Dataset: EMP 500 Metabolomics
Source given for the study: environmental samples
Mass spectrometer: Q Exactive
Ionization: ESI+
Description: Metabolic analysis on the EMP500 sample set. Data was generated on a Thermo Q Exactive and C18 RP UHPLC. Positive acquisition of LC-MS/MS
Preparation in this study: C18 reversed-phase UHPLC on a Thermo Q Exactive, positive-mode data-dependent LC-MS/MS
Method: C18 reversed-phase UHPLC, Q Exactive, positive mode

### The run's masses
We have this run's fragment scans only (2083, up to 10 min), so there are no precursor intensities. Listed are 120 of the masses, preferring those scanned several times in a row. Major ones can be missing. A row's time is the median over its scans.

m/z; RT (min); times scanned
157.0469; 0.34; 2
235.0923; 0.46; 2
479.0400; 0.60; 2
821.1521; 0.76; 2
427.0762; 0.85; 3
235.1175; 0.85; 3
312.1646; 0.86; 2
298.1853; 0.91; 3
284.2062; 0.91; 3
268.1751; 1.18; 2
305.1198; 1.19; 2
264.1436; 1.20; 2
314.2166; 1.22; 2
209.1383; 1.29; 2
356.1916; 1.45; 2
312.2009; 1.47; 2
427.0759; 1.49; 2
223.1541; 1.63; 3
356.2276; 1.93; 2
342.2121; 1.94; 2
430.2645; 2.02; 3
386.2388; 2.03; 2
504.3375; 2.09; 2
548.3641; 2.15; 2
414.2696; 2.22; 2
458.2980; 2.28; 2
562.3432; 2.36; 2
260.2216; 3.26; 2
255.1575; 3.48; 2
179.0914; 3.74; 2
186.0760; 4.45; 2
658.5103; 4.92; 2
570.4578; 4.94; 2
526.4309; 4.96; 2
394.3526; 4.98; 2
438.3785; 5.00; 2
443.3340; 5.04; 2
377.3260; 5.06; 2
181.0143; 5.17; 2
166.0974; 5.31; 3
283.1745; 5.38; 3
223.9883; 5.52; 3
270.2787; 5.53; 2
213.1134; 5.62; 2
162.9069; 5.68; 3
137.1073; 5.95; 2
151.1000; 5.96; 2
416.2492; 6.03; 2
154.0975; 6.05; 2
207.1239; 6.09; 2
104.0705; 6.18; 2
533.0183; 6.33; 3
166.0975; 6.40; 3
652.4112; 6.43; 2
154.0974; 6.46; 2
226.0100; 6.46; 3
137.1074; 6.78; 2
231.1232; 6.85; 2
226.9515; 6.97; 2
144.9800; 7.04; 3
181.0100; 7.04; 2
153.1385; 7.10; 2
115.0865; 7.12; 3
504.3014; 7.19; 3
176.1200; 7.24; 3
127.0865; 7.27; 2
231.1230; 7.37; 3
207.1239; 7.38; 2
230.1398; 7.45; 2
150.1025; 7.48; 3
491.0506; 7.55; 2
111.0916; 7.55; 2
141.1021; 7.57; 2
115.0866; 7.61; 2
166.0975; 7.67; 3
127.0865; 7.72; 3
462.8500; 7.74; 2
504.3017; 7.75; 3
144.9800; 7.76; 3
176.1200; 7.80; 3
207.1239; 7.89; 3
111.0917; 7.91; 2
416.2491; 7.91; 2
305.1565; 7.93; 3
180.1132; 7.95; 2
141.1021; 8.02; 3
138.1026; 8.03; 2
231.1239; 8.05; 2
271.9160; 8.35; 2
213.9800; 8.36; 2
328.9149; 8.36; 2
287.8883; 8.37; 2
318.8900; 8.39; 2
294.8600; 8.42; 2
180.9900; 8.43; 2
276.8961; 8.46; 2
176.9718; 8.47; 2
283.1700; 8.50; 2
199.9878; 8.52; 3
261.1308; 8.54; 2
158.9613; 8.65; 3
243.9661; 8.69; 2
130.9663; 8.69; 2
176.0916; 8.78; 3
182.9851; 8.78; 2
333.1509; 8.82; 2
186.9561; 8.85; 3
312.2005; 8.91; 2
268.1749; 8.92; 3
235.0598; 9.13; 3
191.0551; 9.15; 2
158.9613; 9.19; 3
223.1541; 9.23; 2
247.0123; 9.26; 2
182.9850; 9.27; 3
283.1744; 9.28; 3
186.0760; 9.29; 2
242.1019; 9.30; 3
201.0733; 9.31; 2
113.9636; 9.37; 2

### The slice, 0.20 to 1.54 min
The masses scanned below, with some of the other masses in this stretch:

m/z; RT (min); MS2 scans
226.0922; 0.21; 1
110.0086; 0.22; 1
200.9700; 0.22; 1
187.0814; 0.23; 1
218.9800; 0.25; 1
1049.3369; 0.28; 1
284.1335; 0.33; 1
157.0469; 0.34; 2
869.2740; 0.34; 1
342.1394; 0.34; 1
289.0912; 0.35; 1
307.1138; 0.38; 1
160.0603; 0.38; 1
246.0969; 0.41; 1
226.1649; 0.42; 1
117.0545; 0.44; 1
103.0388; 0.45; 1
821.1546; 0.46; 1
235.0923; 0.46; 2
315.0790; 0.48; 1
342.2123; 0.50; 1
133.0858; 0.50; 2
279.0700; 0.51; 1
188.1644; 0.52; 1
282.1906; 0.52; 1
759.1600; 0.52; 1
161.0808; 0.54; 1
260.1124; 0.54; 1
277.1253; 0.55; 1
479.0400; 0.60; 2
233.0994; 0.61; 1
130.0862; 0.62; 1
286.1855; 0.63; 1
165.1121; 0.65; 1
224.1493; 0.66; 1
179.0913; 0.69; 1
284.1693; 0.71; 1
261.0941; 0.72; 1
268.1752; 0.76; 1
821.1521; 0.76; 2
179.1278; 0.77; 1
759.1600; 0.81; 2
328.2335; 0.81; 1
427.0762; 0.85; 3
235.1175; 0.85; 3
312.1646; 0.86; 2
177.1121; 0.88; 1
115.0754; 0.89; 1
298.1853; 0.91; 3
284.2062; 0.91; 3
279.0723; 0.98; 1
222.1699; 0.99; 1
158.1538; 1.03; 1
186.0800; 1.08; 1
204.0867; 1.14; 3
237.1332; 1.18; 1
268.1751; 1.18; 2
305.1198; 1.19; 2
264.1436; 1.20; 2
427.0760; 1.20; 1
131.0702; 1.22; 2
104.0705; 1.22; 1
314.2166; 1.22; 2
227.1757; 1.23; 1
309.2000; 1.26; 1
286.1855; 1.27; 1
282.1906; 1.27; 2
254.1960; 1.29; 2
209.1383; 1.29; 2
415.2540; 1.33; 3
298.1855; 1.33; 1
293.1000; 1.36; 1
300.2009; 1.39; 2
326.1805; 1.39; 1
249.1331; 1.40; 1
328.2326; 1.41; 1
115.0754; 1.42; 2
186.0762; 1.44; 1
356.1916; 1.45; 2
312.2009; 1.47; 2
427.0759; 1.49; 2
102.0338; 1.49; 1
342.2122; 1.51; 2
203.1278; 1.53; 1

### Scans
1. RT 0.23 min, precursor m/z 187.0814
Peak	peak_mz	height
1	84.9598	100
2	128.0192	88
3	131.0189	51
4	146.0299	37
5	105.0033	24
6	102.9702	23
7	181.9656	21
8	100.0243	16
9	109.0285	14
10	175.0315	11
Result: Losses from the precursor: C4H8 to 131.0189. No confident formula. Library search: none.

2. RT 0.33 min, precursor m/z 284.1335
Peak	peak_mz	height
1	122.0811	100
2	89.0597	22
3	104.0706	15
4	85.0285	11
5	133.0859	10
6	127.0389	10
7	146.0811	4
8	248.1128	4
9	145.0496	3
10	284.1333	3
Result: Tentative composition C10H22NO8+.
Assigned peaks: 85.0285: C4H5O2+; 89.0597: C4H9O2+; 104.0706: C4H10NO2+; 122.0811: C4H12NO3+; 127.0389: C6H7O3+; 284.1333: precursor

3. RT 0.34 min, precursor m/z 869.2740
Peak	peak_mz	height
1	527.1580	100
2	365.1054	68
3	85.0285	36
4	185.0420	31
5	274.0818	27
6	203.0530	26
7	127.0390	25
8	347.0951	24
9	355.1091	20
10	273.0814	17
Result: By mass alone: 127.0390 C6H7O3+, 85.0285 C4H5O2+. No confident formula. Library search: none.

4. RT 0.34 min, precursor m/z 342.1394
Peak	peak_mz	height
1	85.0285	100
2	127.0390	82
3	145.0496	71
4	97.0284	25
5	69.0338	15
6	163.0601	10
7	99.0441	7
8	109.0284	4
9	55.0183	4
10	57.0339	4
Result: Likely formula C12H20O10 ([M+NH4]+, ion C12H24NO10+).
Chance of each structure for C12H20O10 [M+NH4]+: bis-fructose 2',1:2,1'-dianhydride, OCC1OC2(COC3(CO2)OC(CO)C(O)C3O)C(O)C1O, p=11%; OCC1OC(O)C(O)C(O)C1OC1OC2COC(C2O)C1O, p=10%; OCC1OC2OCC3(OCC(O)C(O)C3O)OC2C(O)C1O, p=10%; OCC1OC2OC3C(OC(CO)C(O)C3O)OC2C(O)C1O, p=10%; OCC1OC2OCC3(OC(CO)C(O)C3O)OC2C(O)C1O, p=9%; other, p=50%
Assigned peaks: 69.0338: C4H5O+; 85.0285: C4H5O2+; 97.0284: C5H5O2+; 99.0441: C5H7O2+; 109.0284: C6H5O2+; 127.0390: C6H7O3+; 145.0496: C6H9O4+; 163.0601: C6H11O5+

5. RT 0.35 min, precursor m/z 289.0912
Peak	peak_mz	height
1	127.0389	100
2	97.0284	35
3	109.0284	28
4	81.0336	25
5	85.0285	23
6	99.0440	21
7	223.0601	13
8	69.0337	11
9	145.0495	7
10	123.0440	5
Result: Elutes with scan 4, and together they fit one molecule, C12H20O10, as [M+NH4]+ there and [M+H-2H2O]+ here. That would make the ion C12H17O8+.
Assigned peaks: 69.0337: C4H5O+; 81.0336: C5H5O+; 85.0285: C4H5O2+; 97.0284: C5H5O2+; 99.0440: C5H7O2+; 109.0284: C6H5O2+; 123.0440: C7H7O2+; 127.0389: C6H7O3+; 145.0495: C6H9O4+; 223.0601: C11H11O5+

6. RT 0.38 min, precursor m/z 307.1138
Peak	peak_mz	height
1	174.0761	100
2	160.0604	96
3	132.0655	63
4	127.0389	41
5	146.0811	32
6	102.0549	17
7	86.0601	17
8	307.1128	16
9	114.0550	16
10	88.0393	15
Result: Likely formula C11H18N2O8 ([M+H]+, ion C11H19N2O8+).
Chance of each structure for C11H18N2O8 [M+H]+: CC(C(=O)O)N(CCN(CC(=O)O)CC(=O)O)CC(=O)O, p=14%; COC(=O)CN(CCN(CC(=O)O)CC(=O)O)CC(=O)O (in silico), p=4%; CC(CN(CC(=O)O)CC(=O)O)N(CC(=O)O)CC(=O)O, p=3%; other, p=79%
Assigned peaks: 86.0601: C4H8NO+; 88.0393: C3H6NO2+; 102.0549: C4H8NO2+; 114.0550: C5H8NO2+; 127.0389: C6H7O3+; 132.0655: C5H10NO3+; 146.0811: C6H12NO3+; 160.0604: C6H10NO4+; 174.0761: C7H12NO4+; 307.1128: precursor

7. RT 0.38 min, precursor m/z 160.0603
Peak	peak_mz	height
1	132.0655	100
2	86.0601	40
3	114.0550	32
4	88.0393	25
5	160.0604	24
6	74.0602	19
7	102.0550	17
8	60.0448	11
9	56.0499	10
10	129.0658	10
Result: Composition C6H10NO4+; not identified further. May be an in-source fragment.
Assigned peaks: 56.0499: C3H6N+; 60.0448: C2H6NO+; 74.0602: C3H8NO+; 86.0601: C4H8NO+; 88.0393: C3H6NO2+; 102.0550: C4H8NO2+; 114.0550: C5H8NO2+; 132.0655: C5H10NO3+; 160.0604: precursor

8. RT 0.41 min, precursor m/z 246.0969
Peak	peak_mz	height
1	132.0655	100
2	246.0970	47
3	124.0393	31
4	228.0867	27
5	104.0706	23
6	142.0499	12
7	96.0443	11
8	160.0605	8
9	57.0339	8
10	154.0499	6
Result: Composition C10H16NO6+; not identified further.
Assigned peaks: 57.0339: C3H5O+; 96.0443: C5H6NO+; 104.0706: C4H10NO2+; 124.0393: C6H6NO2+; 132.0655: C5H10NO3+; 142.0499: C6H8NO3+; 154.0499: C7H8NO3+; 160.0605: C6H10NO4+; 228.0867: C10H14NO5+; 246.0970: precursor

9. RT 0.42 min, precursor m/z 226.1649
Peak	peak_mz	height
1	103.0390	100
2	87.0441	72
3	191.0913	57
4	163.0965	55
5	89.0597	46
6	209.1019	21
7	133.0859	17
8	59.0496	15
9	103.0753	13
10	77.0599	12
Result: Likely formula C9H20O5 ([M+NH4]+, ion C9H24NO5+).
Chance of each structure for C9H20O5 [M+NH4]+: COCCOCCOCCOCCO, p=27%; 1,1-dimethoxy-2-[2-(2-methoxyethoxy)ethoxy]ethane, COCCOCCOCC(OC)OC, p=14%; 3-[2-[2-(2-hydroxyethoxy)ethoxy]ethoxy]propan-1-ol, OCCCOCCOCCOCCO (in silico), p=3%; other, p=56%
Assigned peaks: 59.0496: C3H7O+; 77.0599: C3H9O2+; 87.0441: C4H7O2+; 89.0597: C4H9O2+; 103.0390: C4H7O3+; 103.0753: C5H11O2+; 163.0965: C7H15O4+

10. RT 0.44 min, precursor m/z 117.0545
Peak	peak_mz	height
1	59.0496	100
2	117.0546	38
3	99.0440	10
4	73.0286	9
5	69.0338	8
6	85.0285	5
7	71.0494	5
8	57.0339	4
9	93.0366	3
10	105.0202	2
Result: Composition C5H9O3+; not identified further.
Assigned peaks: 59.0496: C3H7O+; 69.0338: C4H5O+; 71.0494: C4H7O+; 73.0286: C3H5O2+; 85.0285: C4H5O2+; 99.0440: C5H7O2+; 117.0546: precursor

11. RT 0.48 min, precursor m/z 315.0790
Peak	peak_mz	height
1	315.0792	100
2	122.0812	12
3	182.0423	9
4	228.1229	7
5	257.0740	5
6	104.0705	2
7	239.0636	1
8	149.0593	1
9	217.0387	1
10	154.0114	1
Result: EDTA, O=C(O)CN(CCN(CC(=O)O)CC(=O)O)CC(=O)O; C10H16N2O8, [M+Na]+. No standard was run. Class: Carboxylic acids and derivatives.
Chance of each structure for C10H16N2O8 [M+Na]+: EDTA, O=C(O)CN(CCN(CC(=O)O)CC(=O)O)CC(=O)O, p=93%; other, p=7%
Assigned peaks: 104.0705: C4H10NO2+; 122.0812: C4H12NO3+; 149.0593: C9H9O2+; 154.0114: C4H5NNaO4+; 182.0423: C6H9NNaO4+; 239.0636: C8H12N2NaO5+; 257.0740: C8H14N2NaO6+; 315.0792: precursor

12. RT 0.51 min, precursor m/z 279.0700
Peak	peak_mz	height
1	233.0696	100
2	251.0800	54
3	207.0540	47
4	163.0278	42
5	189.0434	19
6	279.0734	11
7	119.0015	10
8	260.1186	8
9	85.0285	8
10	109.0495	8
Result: By mass alone: 109.0495 C3H9O4+, 85.0285 C4H5O2+. No confident formula. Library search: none.

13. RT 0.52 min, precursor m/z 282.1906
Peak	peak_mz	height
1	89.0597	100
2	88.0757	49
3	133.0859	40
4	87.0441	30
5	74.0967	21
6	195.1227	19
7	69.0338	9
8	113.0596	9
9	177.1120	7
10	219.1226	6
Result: Composition C12H28NO6+; not identified further. Another ion of the same compound would help confirm this.
Assigned peaks: 69.0338: C4H5O+; 74.0967: C4H12N+; 87.0441: C4H7O2+; 88.0757: C4H10NO+; 89.0597: C4H9O2+; 113.0596: C6H9O2+; 177.1120: C8H17O4+; 195.1227: C8H19O5+; 219.1226: C10H19O5+

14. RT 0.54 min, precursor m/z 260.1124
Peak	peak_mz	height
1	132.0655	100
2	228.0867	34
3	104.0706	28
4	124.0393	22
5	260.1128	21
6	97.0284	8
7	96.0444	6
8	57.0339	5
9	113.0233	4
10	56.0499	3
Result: Tentative composition C11H18NO6+.
Assigned peaks: 57.0339: C3H5O+; 96.0444: C5H6NO+; 97.0284: C5H5O2+; 104.0706: C4H10NO2+; 113.0233: C5H5O3+; 124.0393: C6H6NO2+; 132.0655: C5H10NO3+; 228.0867: C10H14NO5+; 260.1128: precursor

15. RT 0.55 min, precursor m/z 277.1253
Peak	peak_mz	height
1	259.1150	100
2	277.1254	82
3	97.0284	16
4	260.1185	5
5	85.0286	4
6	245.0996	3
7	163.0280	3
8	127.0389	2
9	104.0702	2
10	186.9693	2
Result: Likely formula C10H22O7 ([M+Na]+, ion C10H22NaO7+).
Assigned peaks: 85.0286: C4H5O2+; 97.0284: C5H5O2+; 259.1150: C10H20NaO6+; 277.1254: precursor

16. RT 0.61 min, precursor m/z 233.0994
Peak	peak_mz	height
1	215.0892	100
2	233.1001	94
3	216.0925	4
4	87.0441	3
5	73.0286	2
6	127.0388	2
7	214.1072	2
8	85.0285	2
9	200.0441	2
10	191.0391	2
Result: Likely formula C8H18O6 ([M+Na]+, ion C8H18NaO6+).
Assigned peaks: 215.0892: C8H16NaO5+; 233.1001: precursor

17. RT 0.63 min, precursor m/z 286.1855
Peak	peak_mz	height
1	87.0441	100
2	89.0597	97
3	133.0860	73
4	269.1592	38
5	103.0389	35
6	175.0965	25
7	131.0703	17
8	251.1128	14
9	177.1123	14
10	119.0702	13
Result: Likely formula C11H24O7 ([M+NH4]+, ion C11H28NO7+).
Assigned peaks: 87.0441: C4H7O2+; 89.0597: C4H9O2+; 103.0389: C4H7O3+; 119.0702: C5H11O3+; 131.0703: C6H11O3+; 175.0965: C8H15O4+; 177.1123: C8H17O4+; 269.1592: C11H25O7+

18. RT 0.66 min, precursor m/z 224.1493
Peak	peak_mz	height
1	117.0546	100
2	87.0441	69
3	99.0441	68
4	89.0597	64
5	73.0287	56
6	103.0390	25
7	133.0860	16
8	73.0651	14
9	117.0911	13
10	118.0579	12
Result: Likely formula C9H18O5 ([M+NH4]+, ion C9H22NO5+).
Assigned peaks: 73.0287: C3H5O2+; 73.0651: C4H9O+; 87.0441: C4H7O2+; 89.0597: C4H9O2+; 99.0441: C5H7O2+; 103.0390: C4H7O3+; 117.0546: C5H9O3+; 117.0911: C6H13O2+

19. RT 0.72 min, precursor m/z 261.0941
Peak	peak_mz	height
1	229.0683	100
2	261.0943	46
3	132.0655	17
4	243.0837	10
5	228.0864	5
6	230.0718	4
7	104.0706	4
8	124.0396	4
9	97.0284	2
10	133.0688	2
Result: Likely formula C9H18O7 ([M+Na]+, ion C9H18NaO7+).
Assigned peaks: 229.0683: C8H14NaO6+; 243.0837: C9H16NaO6+; 261.0943: precursor

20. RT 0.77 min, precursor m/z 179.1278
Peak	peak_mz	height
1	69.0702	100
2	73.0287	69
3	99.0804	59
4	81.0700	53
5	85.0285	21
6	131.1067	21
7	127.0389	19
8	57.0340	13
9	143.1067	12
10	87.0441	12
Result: Likely formula C8H18O4 ([M+H]+, ion C8H19O4+).
Chance of each structure for C8H18O4 [M+H]+: 2-ethyl-2-(2-hydroxyethoxymethyl)propane-1,3-diol, CCC(CO)(CO)COCCO, p=12%; other, p=88%
Assigned peaks: 57.0340: C3H5O+; 69.0702: C5H9+; 73.0287: C3H5O2+; 81.0700: C6H9+; 85.0285: C4H5O2+; 87.0441: C4H7O2+; 99.0804: C6H11O+; 131.1067: C7H15O2+; 143.1067: C8H15O2+

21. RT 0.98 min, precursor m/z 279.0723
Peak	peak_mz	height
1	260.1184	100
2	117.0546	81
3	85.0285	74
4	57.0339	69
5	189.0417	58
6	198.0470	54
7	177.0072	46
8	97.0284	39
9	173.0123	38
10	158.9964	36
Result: By mass alone: 117.0546 C5H9O3+, 97.0284 C5H5O2+, 85.0285 C4H5O2+, 57.0339 C3H5O+. No confident formula. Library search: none.

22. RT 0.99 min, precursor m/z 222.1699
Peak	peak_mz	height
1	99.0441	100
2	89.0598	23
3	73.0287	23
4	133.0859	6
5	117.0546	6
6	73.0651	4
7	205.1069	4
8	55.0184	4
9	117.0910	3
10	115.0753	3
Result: Likely formula C10H20O4 ([M+NH4]+, ion C10H24NO4+).
Assigned peaks: 73.0287: C3H5O2+; 73.0651: C4H9O+; 89.0598: C4H9O2+; 99.0441: C5H7O2+; 117.0546: C5H9O3+

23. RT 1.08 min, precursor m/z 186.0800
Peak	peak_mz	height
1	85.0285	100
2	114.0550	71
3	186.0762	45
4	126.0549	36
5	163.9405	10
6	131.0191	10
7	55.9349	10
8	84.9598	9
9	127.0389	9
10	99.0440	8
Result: No confident formula. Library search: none.

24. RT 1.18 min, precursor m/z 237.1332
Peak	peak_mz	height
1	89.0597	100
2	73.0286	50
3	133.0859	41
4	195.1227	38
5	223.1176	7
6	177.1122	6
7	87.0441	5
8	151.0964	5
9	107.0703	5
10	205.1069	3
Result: Likely formula C10H20O6 ([M+H]+, ion C10H21O6+).
Assigned peaks: 73.0286: C3H5O2+; 87.0441: C4H7O2+; 89.0597: C4H9O2+; 107.0703: C4H11O3+; 151.0964: C6H15O4+; 177.1122: C8H17O4+; 195.1227: C8H19O5+; 223.1176: C9H19O6+

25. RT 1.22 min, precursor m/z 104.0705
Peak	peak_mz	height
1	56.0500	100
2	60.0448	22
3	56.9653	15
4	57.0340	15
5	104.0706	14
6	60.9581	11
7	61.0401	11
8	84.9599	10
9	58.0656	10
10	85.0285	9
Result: Likely formula C4H9NO2 ([M+H]+, ion C4H10NO2+).
Assigned peaks: 56.0500: C3H6N+; 57.0340: C3H5O+; 58.0656: C3H8N+; 60.0448: C2H6NO+; 104.0706: precursor

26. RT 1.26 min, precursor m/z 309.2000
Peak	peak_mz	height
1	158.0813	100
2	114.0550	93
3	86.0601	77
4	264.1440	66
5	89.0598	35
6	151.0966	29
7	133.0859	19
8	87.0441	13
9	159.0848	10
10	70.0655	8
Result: Tentative composition C13H29N2O6+.
Assigned peaks: 70.0655: C4H8N+; 86.0601: C4H8NO+; 87.0441: C4H7O2+; 89.0598: C4H9O2+; 114.0550: C5H8NO2+; 151.0966: C6H15O4+; 158.0813: C7H12NO3+; 264.1440: C11H22NO6+

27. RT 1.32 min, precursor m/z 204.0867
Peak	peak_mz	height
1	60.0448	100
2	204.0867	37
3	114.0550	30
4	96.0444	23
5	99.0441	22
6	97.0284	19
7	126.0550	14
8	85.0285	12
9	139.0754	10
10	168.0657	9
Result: Composition C8H14NO5+; not identified further. Class: Organooxygen compounds.
Assigned peaks: 60.0448: C2H6NO+; 85.0285: C4H5O2+; 96.0444: C5H6NO+; 97.0284: C5H5O2+; 99.0441: C5H7O2+; 114.0550: C5H8NO2+; 126.0550: C6H8NO2+; 168.0657: C8H10NO3+; 204.0867: precursor

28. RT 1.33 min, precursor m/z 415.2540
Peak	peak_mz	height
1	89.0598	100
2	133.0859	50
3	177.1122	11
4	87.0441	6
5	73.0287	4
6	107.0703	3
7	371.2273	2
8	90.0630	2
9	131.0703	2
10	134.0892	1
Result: [M+H]+ of C18H38O10. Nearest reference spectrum Nonaethylene glycol, C(COCCOCCO)OCCOCCOCCOCCOCCOCCO; the fit is partial, so an isomer is as likely.
Assigned peaks: 87.0441: C4H7O2+; 89.0598: C4H9O2+; 107.0703: C4H11O3+; 131.0703: C6H11O3+; 177.1122: C8H17O4+; 371.2273: C16H35O9+

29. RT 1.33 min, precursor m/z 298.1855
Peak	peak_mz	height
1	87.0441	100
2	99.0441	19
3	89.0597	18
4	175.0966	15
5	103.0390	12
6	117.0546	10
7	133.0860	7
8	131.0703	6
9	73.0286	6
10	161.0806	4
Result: Likely formula C12H24O7 ([M+NH4]+, ion C12H28NO7+).
Chance of each structure for C12H24O7 [M+NH4]+: O=CCOCCOCCOCCOCCOCCO, p=19%; 1,4,7,10,13,16-hexaoxacyclooctadecan-2-ol, OC1COCCOCCOCCOCCOCCO1, p=6%; other, p=75%
Assigned peaks: 73.0286: C3H5O2+; 87.0441: C4H7O2+; 89.0597: C4H9O2+; 99.0441: C5H7O2+; 103.0390: C4H7O3+; 117.0546: C5H9O3+; 131.0703: C6H11O3+

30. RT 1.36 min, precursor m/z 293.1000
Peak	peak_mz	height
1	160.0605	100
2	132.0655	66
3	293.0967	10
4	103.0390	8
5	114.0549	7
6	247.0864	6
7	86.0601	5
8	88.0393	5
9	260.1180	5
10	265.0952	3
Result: By mass alone: 132.0655 C5H10NO3+, 114.0549 C5H8NO2+, 103.0390 C4H7O3+, 88.0393 C3H6NO2+, 86.0601 C4H8NO+. No confident formula. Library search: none.

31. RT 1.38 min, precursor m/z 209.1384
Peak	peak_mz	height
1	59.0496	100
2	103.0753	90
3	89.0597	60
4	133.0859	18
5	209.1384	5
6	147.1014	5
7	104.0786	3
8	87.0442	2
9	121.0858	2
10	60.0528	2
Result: Composition C9H21O5+; not identified further. Class: Organooxygen compounds.
Assigned peaks: 59.0496: C3H7O+; 89.0597: C4H9O2+; 103.0753: C5H11O2+; 147.1014: C7H15O3+; 209.1384: precursor

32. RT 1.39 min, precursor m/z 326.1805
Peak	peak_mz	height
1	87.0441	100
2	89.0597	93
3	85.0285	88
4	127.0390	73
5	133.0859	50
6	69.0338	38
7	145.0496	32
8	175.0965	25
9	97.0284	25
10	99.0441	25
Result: Likely formula C13H24O8 ([M+NH4]+, ion C13H28NO8+).
Assigned peaks: 69.0338: C4H5O+; 85.0285: C4H5O2+; 87.0441: C4H7O2+; 89.0597: C4H9O2+; 97.0284: C5H5O2+; 99.0441: C5H7O2+; 127.0390: C6H7O3+; 145.0496: C6H9O4+; 175.0965: C8H15O4+

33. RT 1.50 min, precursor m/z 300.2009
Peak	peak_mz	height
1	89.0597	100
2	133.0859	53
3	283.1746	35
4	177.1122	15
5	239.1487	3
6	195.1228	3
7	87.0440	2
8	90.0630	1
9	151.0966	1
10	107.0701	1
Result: Hexaethylene glycol, OCCOCCOCCOCCOCCOCCO; C12H26O7, [M+NH4]+. No standard was run.
Chance of each structure for C12H26O7 [M+NH4]+: Hexaethylene glycol, OCCOCCOCCOCCOCCOCCO, p=95%; other, p=5%
Assigned peaks: 89.0597: C4H9O2+; 283.1746: C12H27O7+

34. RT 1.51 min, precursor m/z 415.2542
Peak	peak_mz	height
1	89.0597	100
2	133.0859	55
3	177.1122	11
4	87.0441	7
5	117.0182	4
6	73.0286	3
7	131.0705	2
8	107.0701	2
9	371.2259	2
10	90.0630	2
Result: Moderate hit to Nonaethylene glycol, OCCOCCOCCOCCOCCOCCOCCOCCOCCO; C18H38O10 as [M+H]+. The formula is firmer than the structure.
Assigned peaks: 87.0441: C4H7O2+; 89.0597: C4H9O2+; 107.0701: C4H11O3+; 131.0705: C6H11O3+; 177.1122: C8H17O4+; 371.2259: C16H35O9+

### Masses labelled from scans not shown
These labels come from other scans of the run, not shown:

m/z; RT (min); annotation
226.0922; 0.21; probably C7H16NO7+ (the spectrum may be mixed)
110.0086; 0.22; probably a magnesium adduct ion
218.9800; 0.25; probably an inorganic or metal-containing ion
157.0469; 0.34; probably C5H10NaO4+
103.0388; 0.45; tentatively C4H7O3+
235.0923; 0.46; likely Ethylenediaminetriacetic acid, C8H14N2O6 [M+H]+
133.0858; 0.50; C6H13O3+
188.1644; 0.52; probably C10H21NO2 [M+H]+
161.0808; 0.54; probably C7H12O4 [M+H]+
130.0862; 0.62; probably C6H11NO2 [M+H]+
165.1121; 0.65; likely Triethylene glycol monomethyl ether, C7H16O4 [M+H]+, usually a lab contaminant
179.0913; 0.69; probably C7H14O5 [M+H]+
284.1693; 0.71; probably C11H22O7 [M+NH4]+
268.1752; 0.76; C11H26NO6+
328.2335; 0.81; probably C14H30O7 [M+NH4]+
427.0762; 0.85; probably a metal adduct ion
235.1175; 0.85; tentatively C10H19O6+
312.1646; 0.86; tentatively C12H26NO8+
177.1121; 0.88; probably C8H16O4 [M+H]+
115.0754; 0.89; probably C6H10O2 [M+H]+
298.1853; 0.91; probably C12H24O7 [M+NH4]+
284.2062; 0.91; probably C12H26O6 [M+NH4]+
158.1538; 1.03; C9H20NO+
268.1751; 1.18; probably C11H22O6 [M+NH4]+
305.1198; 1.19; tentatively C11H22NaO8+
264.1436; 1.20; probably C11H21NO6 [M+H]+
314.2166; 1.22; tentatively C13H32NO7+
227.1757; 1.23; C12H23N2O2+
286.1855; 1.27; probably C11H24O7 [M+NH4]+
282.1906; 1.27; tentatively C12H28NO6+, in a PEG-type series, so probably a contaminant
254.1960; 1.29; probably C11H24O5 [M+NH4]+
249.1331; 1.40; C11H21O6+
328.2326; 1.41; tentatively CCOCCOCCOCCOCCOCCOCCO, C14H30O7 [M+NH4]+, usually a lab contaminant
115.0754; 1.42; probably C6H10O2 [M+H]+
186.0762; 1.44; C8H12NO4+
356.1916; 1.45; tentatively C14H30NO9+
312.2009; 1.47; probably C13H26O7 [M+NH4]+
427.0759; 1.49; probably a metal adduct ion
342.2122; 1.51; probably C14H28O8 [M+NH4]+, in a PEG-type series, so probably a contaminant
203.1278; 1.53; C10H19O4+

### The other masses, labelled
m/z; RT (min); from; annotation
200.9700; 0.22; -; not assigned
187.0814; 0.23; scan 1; not assigned
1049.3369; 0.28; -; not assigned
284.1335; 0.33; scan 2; tentatively C10H22NO8+
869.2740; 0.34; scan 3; not assigned
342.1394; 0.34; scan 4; probably C12H20O10 [M+NH4]+
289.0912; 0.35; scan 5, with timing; probably [M+H-2H2O]+ of the molecule that gives 342.1394 (C12H20O10)
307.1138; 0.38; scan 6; probably C11H18N2O8 [M+H]+
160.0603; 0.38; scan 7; C6H10NO4+
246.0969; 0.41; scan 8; C10H16NO6+
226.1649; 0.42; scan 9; probably C9H20O5 [M+NH4]+
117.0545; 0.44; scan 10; C5H9O3+
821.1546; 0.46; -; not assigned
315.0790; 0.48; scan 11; EDTA, C10H16N2O8 [M+Na]+, usually a lab contaminant
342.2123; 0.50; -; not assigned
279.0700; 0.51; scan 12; not assigned
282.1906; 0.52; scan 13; probably C12H28NO6+
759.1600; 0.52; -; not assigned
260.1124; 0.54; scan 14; tentatively C11H18NO6+
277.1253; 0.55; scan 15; probably C10H22O7 [M+Na]+
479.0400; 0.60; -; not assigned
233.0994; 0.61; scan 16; probably C8H18O6 [M+Na]+
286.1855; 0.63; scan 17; probably C11H24O7 [M+NH4]+
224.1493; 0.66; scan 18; probably C9H18O5 [M+NH4]+
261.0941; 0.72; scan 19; probably C9H18O7 [M+Na]+
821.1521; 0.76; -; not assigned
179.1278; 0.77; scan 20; probably C8H18O4 [M+H]+
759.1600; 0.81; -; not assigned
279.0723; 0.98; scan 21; not assigned
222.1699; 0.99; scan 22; probably C10H20O4 [M+NH4]+
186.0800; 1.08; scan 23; not assigned
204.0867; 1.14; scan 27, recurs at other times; C8H14NO5+ (perhaps background, or a peak's tail)
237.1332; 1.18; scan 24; probably C10H20O6 [M+H]+
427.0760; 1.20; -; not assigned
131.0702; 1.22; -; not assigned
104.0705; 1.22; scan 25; probably C4H9NO2 [M+H]+
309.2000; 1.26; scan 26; tentatively C13H29N2O6+
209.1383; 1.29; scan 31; C9H21O5+
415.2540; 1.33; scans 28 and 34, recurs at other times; tentatively Nonaethylene glycol or an isomer, C18H38O10 [M+H]+, usually a lab contaminant (perhaps background, or a peak's tail)
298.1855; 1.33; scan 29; probably C12H24O7 [M+NH4]+, in a PEG-type series, so probably a contaminant
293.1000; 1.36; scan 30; not assigned
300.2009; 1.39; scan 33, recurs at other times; Hexaethylene glycol, C12H26O7 [M+NH4]+, usually a lab contaminant (perhaps background, or a peak's tail)
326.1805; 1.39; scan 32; probably C13H24O8 [M+NH4]+
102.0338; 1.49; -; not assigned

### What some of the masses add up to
- At 0.34 min, 2 masses probably come from one molecule, C12H20O10: 342.1394 [M+NH4]+ and 289.0912 [M+H-2H2O]+.